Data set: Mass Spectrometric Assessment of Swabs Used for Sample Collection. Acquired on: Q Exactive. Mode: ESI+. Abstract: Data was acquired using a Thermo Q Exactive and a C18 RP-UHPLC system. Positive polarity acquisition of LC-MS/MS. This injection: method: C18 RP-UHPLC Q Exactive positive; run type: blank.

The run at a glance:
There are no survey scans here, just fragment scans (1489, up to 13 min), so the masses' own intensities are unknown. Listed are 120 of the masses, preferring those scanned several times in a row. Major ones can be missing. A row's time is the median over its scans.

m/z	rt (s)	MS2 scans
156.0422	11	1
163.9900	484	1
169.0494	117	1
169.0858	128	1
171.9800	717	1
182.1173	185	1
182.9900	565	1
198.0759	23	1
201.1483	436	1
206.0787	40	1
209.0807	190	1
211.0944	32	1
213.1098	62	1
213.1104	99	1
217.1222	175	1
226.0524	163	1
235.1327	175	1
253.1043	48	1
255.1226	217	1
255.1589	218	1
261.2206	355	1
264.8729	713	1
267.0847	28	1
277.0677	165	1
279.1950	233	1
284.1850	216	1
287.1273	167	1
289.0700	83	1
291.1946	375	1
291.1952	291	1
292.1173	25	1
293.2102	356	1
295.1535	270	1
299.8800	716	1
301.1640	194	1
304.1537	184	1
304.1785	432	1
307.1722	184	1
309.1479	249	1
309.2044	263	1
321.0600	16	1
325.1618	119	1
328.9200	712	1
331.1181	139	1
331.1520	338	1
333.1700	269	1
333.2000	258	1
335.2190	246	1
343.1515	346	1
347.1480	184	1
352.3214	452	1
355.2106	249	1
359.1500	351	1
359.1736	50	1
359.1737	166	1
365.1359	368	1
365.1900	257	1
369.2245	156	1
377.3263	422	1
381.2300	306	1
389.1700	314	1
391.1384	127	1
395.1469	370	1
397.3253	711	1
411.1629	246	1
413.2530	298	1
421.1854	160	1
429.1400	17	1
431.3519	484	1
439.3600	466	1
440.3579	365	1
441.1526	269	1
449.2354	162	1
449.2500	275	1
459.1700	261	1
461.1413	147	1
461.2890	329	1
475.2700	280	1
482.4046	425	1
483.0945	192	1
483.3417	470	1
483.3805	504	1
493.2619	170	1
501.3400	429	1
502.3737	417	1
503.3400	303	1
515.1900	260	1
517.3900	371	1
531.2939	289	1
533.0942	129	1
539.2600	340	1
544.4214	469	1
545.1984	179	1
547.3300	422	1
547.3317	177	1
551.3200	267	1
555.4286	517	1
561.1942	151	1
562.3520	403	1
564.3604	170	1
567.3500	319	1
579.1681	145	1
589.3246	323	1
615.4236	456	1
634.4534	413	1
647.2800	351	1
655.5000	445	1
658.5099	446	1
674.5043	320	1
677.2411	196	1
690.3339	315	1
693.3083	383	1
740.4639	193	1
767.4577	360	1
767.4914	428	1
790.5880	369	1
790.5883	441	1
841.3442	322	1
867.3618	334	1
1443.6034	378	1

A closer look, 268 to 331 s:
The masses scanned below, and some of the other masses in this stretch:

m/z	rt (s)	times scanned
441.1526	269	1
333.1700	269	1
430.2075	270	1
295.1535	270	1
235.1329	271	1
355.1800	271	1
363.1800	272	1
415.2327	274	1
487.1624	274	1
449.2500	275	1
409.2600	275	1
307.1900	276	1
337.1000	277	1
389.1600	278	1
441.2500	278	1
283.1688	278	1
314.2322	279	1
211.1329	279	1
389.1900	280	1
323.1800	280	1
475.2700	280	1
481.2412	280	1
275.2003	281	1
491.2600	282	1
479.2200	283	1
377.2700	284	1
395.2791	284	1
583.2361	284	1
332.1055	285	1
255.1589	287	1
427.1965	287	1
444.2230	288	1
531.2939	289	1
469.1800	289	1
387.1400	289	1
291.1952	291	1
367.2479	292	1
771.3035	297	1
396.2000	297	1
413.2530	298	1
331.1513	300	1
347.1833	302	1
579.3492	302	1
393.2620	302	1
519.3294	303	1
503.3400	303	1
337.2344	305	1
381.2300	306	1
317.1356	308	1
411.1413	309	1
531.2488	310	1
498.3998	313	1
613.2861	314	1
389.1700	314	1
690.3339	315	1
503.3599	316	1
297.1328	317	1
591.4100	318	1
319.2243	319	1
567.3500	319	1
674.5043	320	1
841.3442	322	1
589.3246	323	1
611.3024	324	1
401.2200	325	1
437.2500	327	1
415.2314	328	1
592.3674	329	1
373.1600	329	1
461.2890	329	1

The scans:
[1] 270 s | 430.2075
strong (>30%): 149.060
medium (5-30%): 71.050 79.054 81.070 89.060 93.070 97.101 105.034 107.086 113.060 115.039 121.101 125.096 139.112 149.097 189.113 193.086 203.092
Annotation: Likely formula C20H28O9 ([M+NH4]+, ion C20H32NO9+). Confidence 0.90. Class: Benzene and substituted derivatives.
Fragment ions:
- 203.092 C9H15O5+
- 193.086 C11H13O3+
- 189.113 C9H17O4+
- 149.097 C10H13O+
- 149.060 C9H9O2+
- 139.112 C9H15O+
- 125.096 C8H13O+
- 121.101 C9H13+
- 115.039 C5H7O3+
- 113.060 C6H9O2+
- 107.086 C8H11+
- 105.034 C7H5O+
- 97.101 C7H13+
- 93.070 C7H9+
- 89.060 C4H9O2+
- 81.070 C6H9+
- 79.054 C6H7+
- 71.050 C4H7O+
Chance of each structure for C20H28O9 [M+NH4]+:
- O=C(CCCC(=O)OCCOCCOC(=O)c1ccccc1)OCCOCCO (in silico) 13%
- something else 87%

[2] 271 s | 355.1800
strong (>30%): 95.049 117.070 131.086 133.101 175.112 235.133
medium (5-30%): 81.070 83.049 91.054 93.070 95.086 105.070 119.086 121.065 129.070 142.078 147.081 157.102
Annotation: Low-mass fragments fit 157.102 C12H13+, 133.101 C10H13+, 131.086 C10H11+, 129.070 C10H9+, 121.065 C8H9O+, 119.086 C9H11+, 117.070 C9H9+, 105.070 C8H9+, 95.086 C7H11+, 95.049 C6H7O+, 93.070 C7H9+, 91.054 C7H7+, 83.049 C5H7O+, 81.070 C6H9+. Possible markers: 91.054 (benzyl or tropylium). Ranked ion formulas (unconfirmed): C16H27N4O3S+, score 0.11.

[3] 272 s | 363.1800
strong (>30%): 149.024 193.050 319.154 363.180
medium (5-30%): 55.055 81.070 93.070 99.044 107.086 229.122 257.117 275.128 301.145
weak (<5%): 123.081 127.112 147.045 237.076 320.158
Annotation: Ion formula C20H27O6+; adduct and structure open. Confidence 0.99.
Fragment ions:
- 363.180 precursor
- 319.154 C18H23O5+ (loss of C2H4O)
- 301.145 C18H21O4+ (loss of C2H6O2)
- 275.128 C16H19O4+ (loss of C4H8O2)
- 257.117 C16H17O3+
- 237.076 C12H13O5+
- 229.122 C15H17O2+
- 193.050 C10H9O4+
- 149.024 C8H5O3+
- 147.045 C9H7O2+
- 127.112 C8H15O+
- 123.081 C8H11O+
- 107.086 C8H11+
- 99.044 C5H7O2+
- 93.070 C7H9+
- 81.070 C6H9+
- 55.055 C4H7+

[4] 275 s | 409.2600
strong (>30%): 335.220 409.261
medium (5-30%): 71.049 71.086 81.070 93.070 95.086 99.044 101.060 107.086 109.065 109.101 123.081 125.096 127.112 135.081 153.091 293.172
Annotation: Ranked ion formulas (unconfirmed): C23H37O6+, score 0.60. Assuming C23H37O6+: peaks explained: 335.220 C20H31O4+, 153.091 C9H13O2+, 135.081 C9H11O+, 127.112 C8H15O+, 125.096 C8H13O+, 123.081 C8H11O+, 109.101 C8H13+, 109.065 C7H9O+, 107.086 C8H11+, 101.060 C5H9O2+, 99.044 C5H7O2+, 95.086 C7H11+, 93.070 C7H9+, 81.070 C6H9+, 71.086 C5H11+, 71.049 C4H7O+. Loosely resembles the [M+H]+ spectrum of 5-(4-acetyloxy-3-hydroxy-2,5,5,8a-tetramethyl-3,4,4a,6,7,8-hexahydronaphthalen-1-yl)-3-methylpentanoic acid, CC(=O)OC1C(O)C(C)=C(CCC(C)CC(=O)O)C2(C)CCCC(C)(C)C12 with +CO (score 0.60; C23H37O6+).

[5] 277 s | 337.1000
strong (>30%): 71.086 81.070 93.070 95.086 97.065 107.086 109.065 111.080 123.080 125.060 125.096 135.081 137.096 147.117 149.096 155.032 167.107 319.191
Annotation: Low-mass fragments fit 135.081 C9H11O+, 125.096 C8H13O+, 109.065 C7H9O+, 107.086 C8H11+, 95.086 C7H11+, 93.070 C7H9+, 81.070 C6H9+, 71.086 C5H11+. Ranked ion formulas (unconfirmed): C13H18N2NaO7+, score 0.12.

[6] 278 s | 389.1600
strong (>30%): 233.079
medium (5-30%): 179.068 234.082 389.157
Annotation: Ranked ion formulas (unconfirmed): C22H21N4O3+, score 0.37.

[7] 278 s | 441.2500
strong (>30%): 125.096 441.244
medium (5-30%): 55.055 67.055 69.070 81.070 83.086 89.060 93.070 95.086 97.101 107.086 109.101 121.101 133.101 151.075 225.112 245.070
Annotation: Low-mass fragments fit 133.101 C10H13+, 125.096 C8H13O+, 121.101 C9H13+, 109.101 C8H13+, 107.086 C8H11+, 97.101 C7H13+, 95.086 C7H11+, 93.070 C7H9+, 89.060 C4H9O2+, 83.086 C6H11+, 81.070 C6H9+, 69.070 C5H9+, 67.055 C5H7+, 55.055 C4H7+. Possible markers: 89.060 (polyethylene glycol unit). Ranked ion formulas (unconfirmed): C24H33N4O4+, score 0.15; C23H37O8+, score 0.10.

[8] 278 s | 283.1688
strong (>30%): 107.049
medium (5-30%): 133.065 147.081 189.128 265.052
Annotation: Ion formula C19H23O2+; adduct and structure open. Confidence 1.00.
Fragment ions:
- 189.128 C13H17O+ (loss of C6H6O)
- 147.081 C10H11O+
- 133.065 C9H9O+
- 107.049 C7H7O+
Chance of each structure for C19H24O3 [M+H-H2O]+:
- Centrolobol, Oc1ccc(CCCCC(O)CCc2ccc(O)cc2)cc1 10%
- something else 90%

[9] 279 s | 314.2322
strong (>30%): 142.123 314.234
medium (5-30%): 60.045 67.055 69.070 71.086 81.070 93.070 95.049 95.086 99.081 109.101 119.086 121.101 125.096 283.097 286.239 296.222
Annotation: Tentative composition C17H32NO4+. Confidence 0.79.
Fragment ions:
- 314.234 precursor
- 296.222 C17H30NO3+ (loss of H2O)
- 286.239 C16H32NO3+ (loss of CO)
- 142.123 C8H16NO+
- 125.096 C8H13O+
- 121.101 C9H13+
- 119.086 C9H11+
- 109.101 C8H13+
- 99.081 C6H11O+
- 95.086 C7H11+
- 95.049 C6H7O+
- 93.070 C7H9+
- 81.070 C6H9+
- 71.086 C5H11+
- 69.070 C5H9+
- 67.055 C5H7+
- 60.045 C2H6NO+

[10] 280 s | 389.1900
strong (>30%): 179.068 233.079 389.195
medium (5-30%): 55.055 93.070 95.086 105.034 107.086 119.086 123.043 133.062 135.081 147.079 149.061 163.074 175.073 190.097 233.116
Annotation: Low-mass fragments fit 135.081 C9H11O+, 119.086 C9H11+, 107.086 C8H11+, 95.086 C7H11+, 93.070 C7H9+, 55.055 C4H7+.

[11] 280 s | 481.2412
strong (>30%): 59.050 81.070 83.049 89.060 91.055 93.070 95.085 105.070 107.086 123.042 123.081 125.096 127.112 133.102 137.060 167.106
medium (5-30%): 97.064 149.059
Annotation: Low-mass fragments fit 133.102 C10H13+, 125.096 C8H13O+, 123.081 C8H11O+, 107.086 C8H11+, 105.070 C8H9+, 95.085 C7H11+, 93.070 C7H9+, 91.055 C7H7+, 89.060 C4H9O2+, 81.070 C6H9+, 59.050 C3H7O+. Possible markers: 91.055 (benzyl or tropylium), 89.060 (polyethylene glycol unit). Ranked ion formulas (unconfirmed): C25H37O9+, score 0.27.

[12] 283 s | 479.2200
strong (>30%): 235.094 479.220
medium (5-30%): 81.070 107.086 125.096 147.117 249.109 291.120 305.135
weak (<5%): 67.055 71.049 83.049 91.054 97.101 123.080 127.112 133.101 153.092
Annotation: Low-mass fragments fit 153.092 C9H13O2+, 147.117 C11H15+, 133.101 C10H13+, 127.112 C8H15O+, 107.086 C8H11+, 97.101 C7H13+, 91.054 C7H7+, 83.049 C5H7O+, 81.070 C6H9+, 71.049 C4H7O+, 67.055 C5H7+.

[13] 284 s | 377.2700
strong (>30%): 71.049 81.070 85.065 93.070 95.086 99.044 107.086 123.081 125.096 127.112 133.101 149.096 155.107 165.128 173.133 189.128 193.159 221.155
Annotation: Tentative composition C23H37O4+. Another ion of the same compound would help confirm this. Confidence 0.75.
Fragment ions:
- 221.155 C14H21O2+
- 193.159 C13H21O+
- 189.128 C13H17O+
- 173.133 C13H17+
- 165.128 C11H17O+
- 155.107 C9H15O2+
- 149.096 C10H13O+
- 133.101 C10H13+
- 127.112 C8H15O+
- 125.096 C8H13O+
- 123.081 C8H11O+
- 107.086 C8H11+
- 99.044 C5H7O2+
- 95.086 C7H11+
- 93.070 C7H9+
- 85.065 C5H9O+
- 81.070 C6H9+
- 71.049 C4H7O+

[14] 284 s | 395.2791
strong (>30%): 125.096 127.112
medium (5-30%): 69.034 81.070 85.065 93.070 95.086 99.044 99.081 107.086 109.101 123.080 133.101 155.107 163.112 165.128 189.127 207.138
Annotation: Ion formula C23H39O5+; adduct and structure open. Confidence 0.98.
Fragment ions:
- 207.138 C13H19O2+
- 189.127 C13H17O+
- 165.128 C11H17O+
- 163.112 C11H15O+
- 155.107 C9H15O2+
- 133.101 C10H13+
- 127.112 C8H15O+
- 125.096 C8H13O+
- 123.080 C8H11O+
- 109.101 C8H13+
- 107.086 C8H11+
- 99.081 C6H11O+
- 99.044 C5H7O2+
- 95.086 C7H11+
- 93.070 C7H9+
- 85.065 C5H9O+
- 81.070 C6H9+
- 69.034 C4H5O+

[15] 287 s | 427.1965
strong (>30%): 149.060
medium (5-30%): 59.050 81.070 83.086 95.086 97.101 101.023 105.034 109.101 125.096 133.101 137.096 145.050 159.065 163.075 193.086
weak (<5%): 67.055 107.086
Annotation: Ion formula C21H31O9+; adduct and structure open. Another ion of the same compound would help confirm this. Confidence 0.93.
Fragment ions:
- 193.086 C11H13O3+
- 163.075 C10H11O2+
- 159.065 C7H11O4+
- 149.060 C9H9O2+
- 145.050 C6H9O4+
- 137.096 C9H13O+
- 133.101 C10H13+
- 125.096 C8H13O+
- 109.101 C8H13+
- 107.086 C8H11+
- 105.034 C7H5O+
- 101.023 C4H5O3+
- 97.101 C7H13+
- 95.086 C7H11+
- 83.086 C6H11+
- 81.070 C6H9+
- 67.055 C5H7+
- 59.050 C3H7O+

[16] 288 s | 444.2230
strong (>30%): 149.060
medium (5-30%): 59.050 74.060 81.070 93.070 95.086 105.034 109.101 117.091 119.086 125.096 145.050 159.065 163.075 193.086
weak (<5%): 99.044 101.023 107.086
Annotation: Likely formula C21H30O9 ([M+NH4]+, ion C21H34NO9+). Confidence 0.93. Class: Benzene and substituted derivatives.
Fragment ions:
- 193.086 C11H13O3+
- 163.075 C10H11O2+
- 159.065 C7H11O4+
- 149.060 C9H9O2+
- 145.050 C6H9O4+
- 125.096 C8H13O+
- 119.086 C9H11+
- 117.091 C6H13O2+
- 109.101 C8H13+
- 107.086 C8H11+
- 105.034 C7H5O+
- 101.023 C4H5O3+
- 99.044 C5H7O2+
- 95.086 C7H11+
- 93.070 C7H9+
- 81.070 C6H9+
- 59.050 C3H7O+

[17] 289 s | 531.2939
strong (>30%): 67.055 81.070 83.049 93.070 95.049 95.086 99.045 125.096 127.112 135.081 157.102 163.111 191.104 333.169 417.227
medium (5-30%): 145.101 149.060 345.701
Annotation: Tentative composition C30H43O8+. Confidence 0.80.
Fragment ions:
- 417.227 C24H33O6+
- 333.169 C19H25O5+
- 163.111 C11H15O+
- 157.102 C12H13+
- 149.060 C9H9O2+
- 145.101 C11H13+
- 135.081 C9H11O+
- 127.112 C8H15O+
- 125.096 C8H13O+
- 99.045 C5H7O2+
- 95.086 C7H11+
- 95.049 C6H7O+
- 93.070 C7H9+
- 83.049 C5H7O+
- 81.070 C6H9+
- 67.055 C5H7+

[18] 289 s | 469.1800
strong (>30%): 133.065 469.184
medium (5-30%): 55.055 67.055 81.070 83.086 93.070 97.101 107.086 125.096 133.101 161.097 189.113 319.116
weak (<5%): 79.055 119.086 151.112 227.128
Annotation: Low-mass fragments fit 151.112 C10H15O+, 133.101 C10H13+, 119.086 C9H11+, 107.086 C8H11+, 97.101 C7H13+, 93.070 C7H9+, 83.086 C6H11+, 81.070 C6H9+, 79.055 C6H7+, 67.055 C5H7+, 55.055 C4H7+. Ranked ion formulas (unconfirmed): C21H29N2O10+, score 0.14.

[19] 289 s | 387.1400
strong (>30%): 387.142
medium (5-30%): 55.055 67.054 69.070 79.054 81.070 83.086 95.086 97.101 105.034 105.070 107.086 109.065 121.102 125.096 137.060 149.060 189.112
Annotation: Low-mass fragments fit 125.096 C8H13O+, 121.102 C9H13+, 109.065 C7H9O+, 107.086 C8H11+, 105.070 C8H9+, 97.101 C7H13+, 95.086 C7H11+, 83.086 C6H11+, 81.070 C6H9+, 79.054 C6H7+, 69.070 C5H9+, 67.054 C5H7+, 55.055 C4H7+. Ranked ion formulas (unconfirmed): C14H28O10P+, score 0.15; C17H27N2O4S2+, score 0.12.

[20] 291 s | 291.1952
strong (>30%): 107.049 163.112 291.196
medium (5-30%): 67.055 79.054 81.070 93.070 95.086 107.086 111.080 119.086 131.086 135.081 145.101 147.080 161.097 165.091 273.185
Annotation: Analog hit: FA 18:4;O | [M+H-H2O]+ | delta +15.9949 | +O. (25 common, 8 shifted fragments) Ion formula C18H27O3+. Treat the relationship as a lead only.
Fragment ions:
- 291.196 precursor
- 273.185 C18H25O2+ (loss of H2O)
- 165.091 C10H13O2+
- 163.112 C11H15O+
- 161.097 C11H13O+
- 147.080 C10H11O+
- 145.101 C11H13+
- 135.081 C9H11O+
- 131.086 C10H11+
- 119.086 C9H11+
- 111.080 C7H11O+
- 107.086 C8H11+
- 107.049 C7H7O+
- 95.086 C7H11+
- 93.070 C7H9+
- 81.070 C6H9+
- 79.054 C6H7+
- 67.055 C5H7+

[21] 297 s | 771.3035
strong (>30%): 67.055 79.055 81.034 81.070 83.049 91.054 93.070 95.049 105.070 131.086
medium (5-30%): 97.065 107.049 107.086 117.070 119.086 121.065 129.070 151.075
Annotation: Low-mass fragments fit 131.086 C10H11+, 129.070 C10H9+, 119.086 C9H11+, 117.070 C9H9+, 107.086 C8H11+, 107.049 C7H7O+, 105.070 C8H9+, 95.049 C6H7O+, 93.070 C7H9+, 91.054 C7H7+, 83.049 C5H7O+, 81.070 C6H9+, 81.034 C5H5O+, 79.055 C6H7+, 67.055 C5H7+. Possible markers: 91.054 (benzyl or tropylium).

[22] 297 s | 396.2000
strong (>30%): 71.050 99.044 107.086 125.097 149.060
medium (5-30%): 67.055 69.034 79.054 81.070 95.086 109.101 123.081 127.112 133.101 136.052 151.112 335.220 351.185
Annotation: Tentative composition C18H31NNaO7+. Another ion of the same compound would help confirm this. Confidence 0.55.
Fragment ions:
- 151.112 C10H15O+
- 149.060 C9H9O2+
- 136.052 C8H8O2+•
- 133.101 C10H13+
- 127.112 C8H15O+
- 125.097 C8H13O+
- 123.081 C8H11O+
- 109.101 C8H13+
- 107.086 C8H11+
- 99.044 C5H7O2+
- 95.086 C7H11+
- 81.070 C6H9+
- 79.054 C6H7+
- 71.050 C4H7O+
- 69.034 C4H5O+
- 67.055 C5H7+

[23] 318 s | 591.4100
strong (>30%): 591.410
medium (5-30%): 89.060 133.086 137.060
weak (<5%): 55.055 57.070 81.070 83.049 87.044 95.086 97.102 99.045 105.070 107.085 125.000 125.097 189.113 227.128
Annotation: Likely formula C29H60O10 ([M+Na]+, ion C29H60NaO10+). Another ion of the same compound would help confirm this. Confidence 0.78.
Fragment ions:
- 591.410 precursor
- 227.128 C12H19O4+
- 189.113 C9H17O4+
- 137.060 C8H9O2+
- 133.086 C6H13O3+
- 125.097 C8H13O+
- 107.085 C8H11+
- 105.070 C8H9+
- 99.045 C5H7O2+
- 97.102 C7H13+
- 95.086 C7H11+
- 89.060 C4H9O2+
- 87.044 C4H7O2+
- 83.049 C5H7O+
- 81.070 C6H9+
- 57.070 C4H9+
- 55.055 C4H7+

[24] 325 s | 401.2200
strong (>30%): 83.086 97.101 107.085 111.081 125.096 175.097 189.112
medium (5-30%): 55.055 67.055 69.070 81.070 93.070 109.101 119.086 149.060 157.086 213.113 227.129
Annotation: Low-mass fragments fit 157.086 C8H13O3+, 119.086 C9H11+, 111.081 C7H11O+, 109.101 C8H13+, 107.085 C8H11+, 97.101 C7H13+, 93.070 C7H9+, 83.086 C6H11+, 81.070 C6H9+, 69.070 C5H9+, 67.055 C5H7+, 55.055 C4H7+.

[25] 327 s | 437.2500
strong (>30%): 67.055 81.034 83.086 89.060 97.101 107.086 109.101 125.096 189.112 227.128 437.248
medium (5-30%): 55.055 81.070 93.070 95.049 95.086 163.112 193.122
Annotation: Tentative composition C22H38NaO7+. Another ion of the same compound would help confirm this. Confidence 0.53.
Fragment ions:
- 437.248 precursor
- 227.128 C12H19O4+
- 193.122 C12H17O2+
- 189.112 C9H17O4+
- 163.112 C11H15O+
- 125.096 C8H13O+
- 109.101 C8H13+
- 107.086 C8H11+
- 97.101 C7H13+
- 95.086 C7H11+
- 95.049 C6H7O+
- 93.070 C7H9+
- 89.060 C4H9O2+
- 83.086 C6H11+
- 81.070 C6H9+
- 81.034 C5H5O+
- 67.055 C5H7+
- 55.055 C4H7+

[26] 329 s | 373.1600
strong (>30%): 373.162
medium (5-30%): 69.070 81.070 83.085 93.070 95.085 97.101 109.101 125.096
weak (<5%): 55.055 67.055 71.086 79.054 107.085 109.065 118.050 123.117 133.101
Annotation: Likely formula C19H26O6 ([M+Na]+, ion C19H26NaO6+). Confidence 0.79.
Fragment ions:
- 373.162 precursor
- 133.101 C10H13+
- 125.096 C8H13O+
- 123.117 C9H15+
- 109.101 C8H13+
- 109.065 C7H9O+
- 107.085 C8H11+
- 97.101 C7H13+
- 95.085 C7H11+
- 93.070 C7H9+
- 83.085 C6H11+
- 81.070 C6H9+
- 79.054 C6H7+
- 71.086 C5H11+
- 69.070 C5H9+
- 67.055 C5H7+
- 55.055 C4H7+

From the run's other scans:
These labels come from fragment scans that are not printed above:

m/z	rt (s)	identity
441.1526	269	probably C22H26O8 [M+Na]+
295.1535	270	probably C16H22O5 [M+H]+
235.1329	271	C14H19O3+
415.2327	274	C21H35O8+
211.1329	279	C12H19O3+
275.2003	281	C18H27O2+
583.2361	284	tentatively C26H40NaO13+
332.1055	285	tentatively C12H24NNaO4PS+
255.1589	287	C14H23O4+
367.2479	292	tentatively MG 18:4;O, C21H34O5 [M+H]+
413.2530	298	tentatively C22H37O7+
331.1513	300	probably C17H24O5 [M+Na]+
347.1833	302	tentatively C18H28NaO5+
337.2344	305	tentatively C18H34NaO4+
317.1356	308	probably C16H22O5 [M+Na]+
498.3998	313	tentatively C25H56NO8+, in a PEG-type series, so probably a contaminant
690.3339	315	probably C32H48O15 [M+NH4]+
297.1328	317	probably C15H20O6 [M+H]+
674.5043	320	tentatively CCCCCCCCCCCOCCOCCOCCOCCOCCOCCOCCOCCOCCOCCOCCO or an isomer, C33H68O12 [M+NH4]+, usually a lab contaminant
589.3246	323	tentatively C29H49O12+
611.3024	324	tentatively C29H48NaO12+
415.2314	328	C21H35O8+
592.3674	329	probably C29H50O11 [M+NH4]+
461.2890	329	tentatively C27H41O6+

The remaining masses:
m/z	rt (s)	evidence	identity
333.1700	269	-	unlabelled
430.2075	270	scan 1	probably C20H28O9 [M+NH4]+
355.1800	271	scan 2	unlabelled
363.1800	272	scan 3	C20H27O6+
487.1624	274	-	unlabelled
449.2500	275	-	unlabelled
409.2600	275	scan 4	unlabelled
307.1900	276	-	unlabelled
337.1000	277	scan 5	unlabelled
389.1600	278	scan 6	unlabelled
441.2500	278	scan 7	unlabelled
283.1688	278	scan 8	C19H23O2+
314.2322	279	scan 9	tentatively C17H32NO4+
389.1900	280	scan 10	unlabelled
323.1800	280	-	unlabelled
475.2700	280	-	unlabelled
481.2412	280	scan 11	unlabelled
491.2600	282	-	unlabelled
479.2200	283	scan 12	unlabelled
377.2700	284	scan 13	tentatively C23H37O4+
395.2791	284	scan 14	C23H39O5+
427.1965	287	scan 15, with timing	probably [M+H]+ of the molecule that gives 444.2230 (C21H30O9)
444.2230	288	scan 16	probably C21H30O9 [M+NH4]+
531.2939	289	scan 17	tentatively C30H43O8+
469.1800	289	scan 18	unlabelled
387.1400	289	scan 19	unlabelled
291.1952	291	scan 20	C18H27O3+
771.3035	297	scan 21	unlabelled
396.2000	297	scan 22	tentatively C18H31NNaO7+
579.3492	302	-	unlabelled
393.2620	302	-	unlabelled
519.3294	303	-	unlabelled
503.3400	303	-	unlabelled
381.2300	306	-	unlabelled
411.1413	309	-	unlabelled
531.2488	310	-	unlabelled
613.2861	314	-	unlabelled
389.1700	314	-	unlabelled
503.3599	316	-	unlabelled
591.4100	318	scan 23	probably C29H60O10 [M+Na]+
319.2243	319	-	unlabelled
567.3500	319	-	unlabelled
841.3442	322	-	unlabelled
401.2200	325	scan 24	unlabelled
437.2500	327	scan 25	tentatively C22H38NaO7+
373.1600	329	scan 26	probably C19H26O6 [M+Na]+

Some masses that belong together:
- At 288 s, 2 masses probably come from one molecule, C21H30O9: 444.2230 [M+NH4]+ and 427.1965 [M+H]+.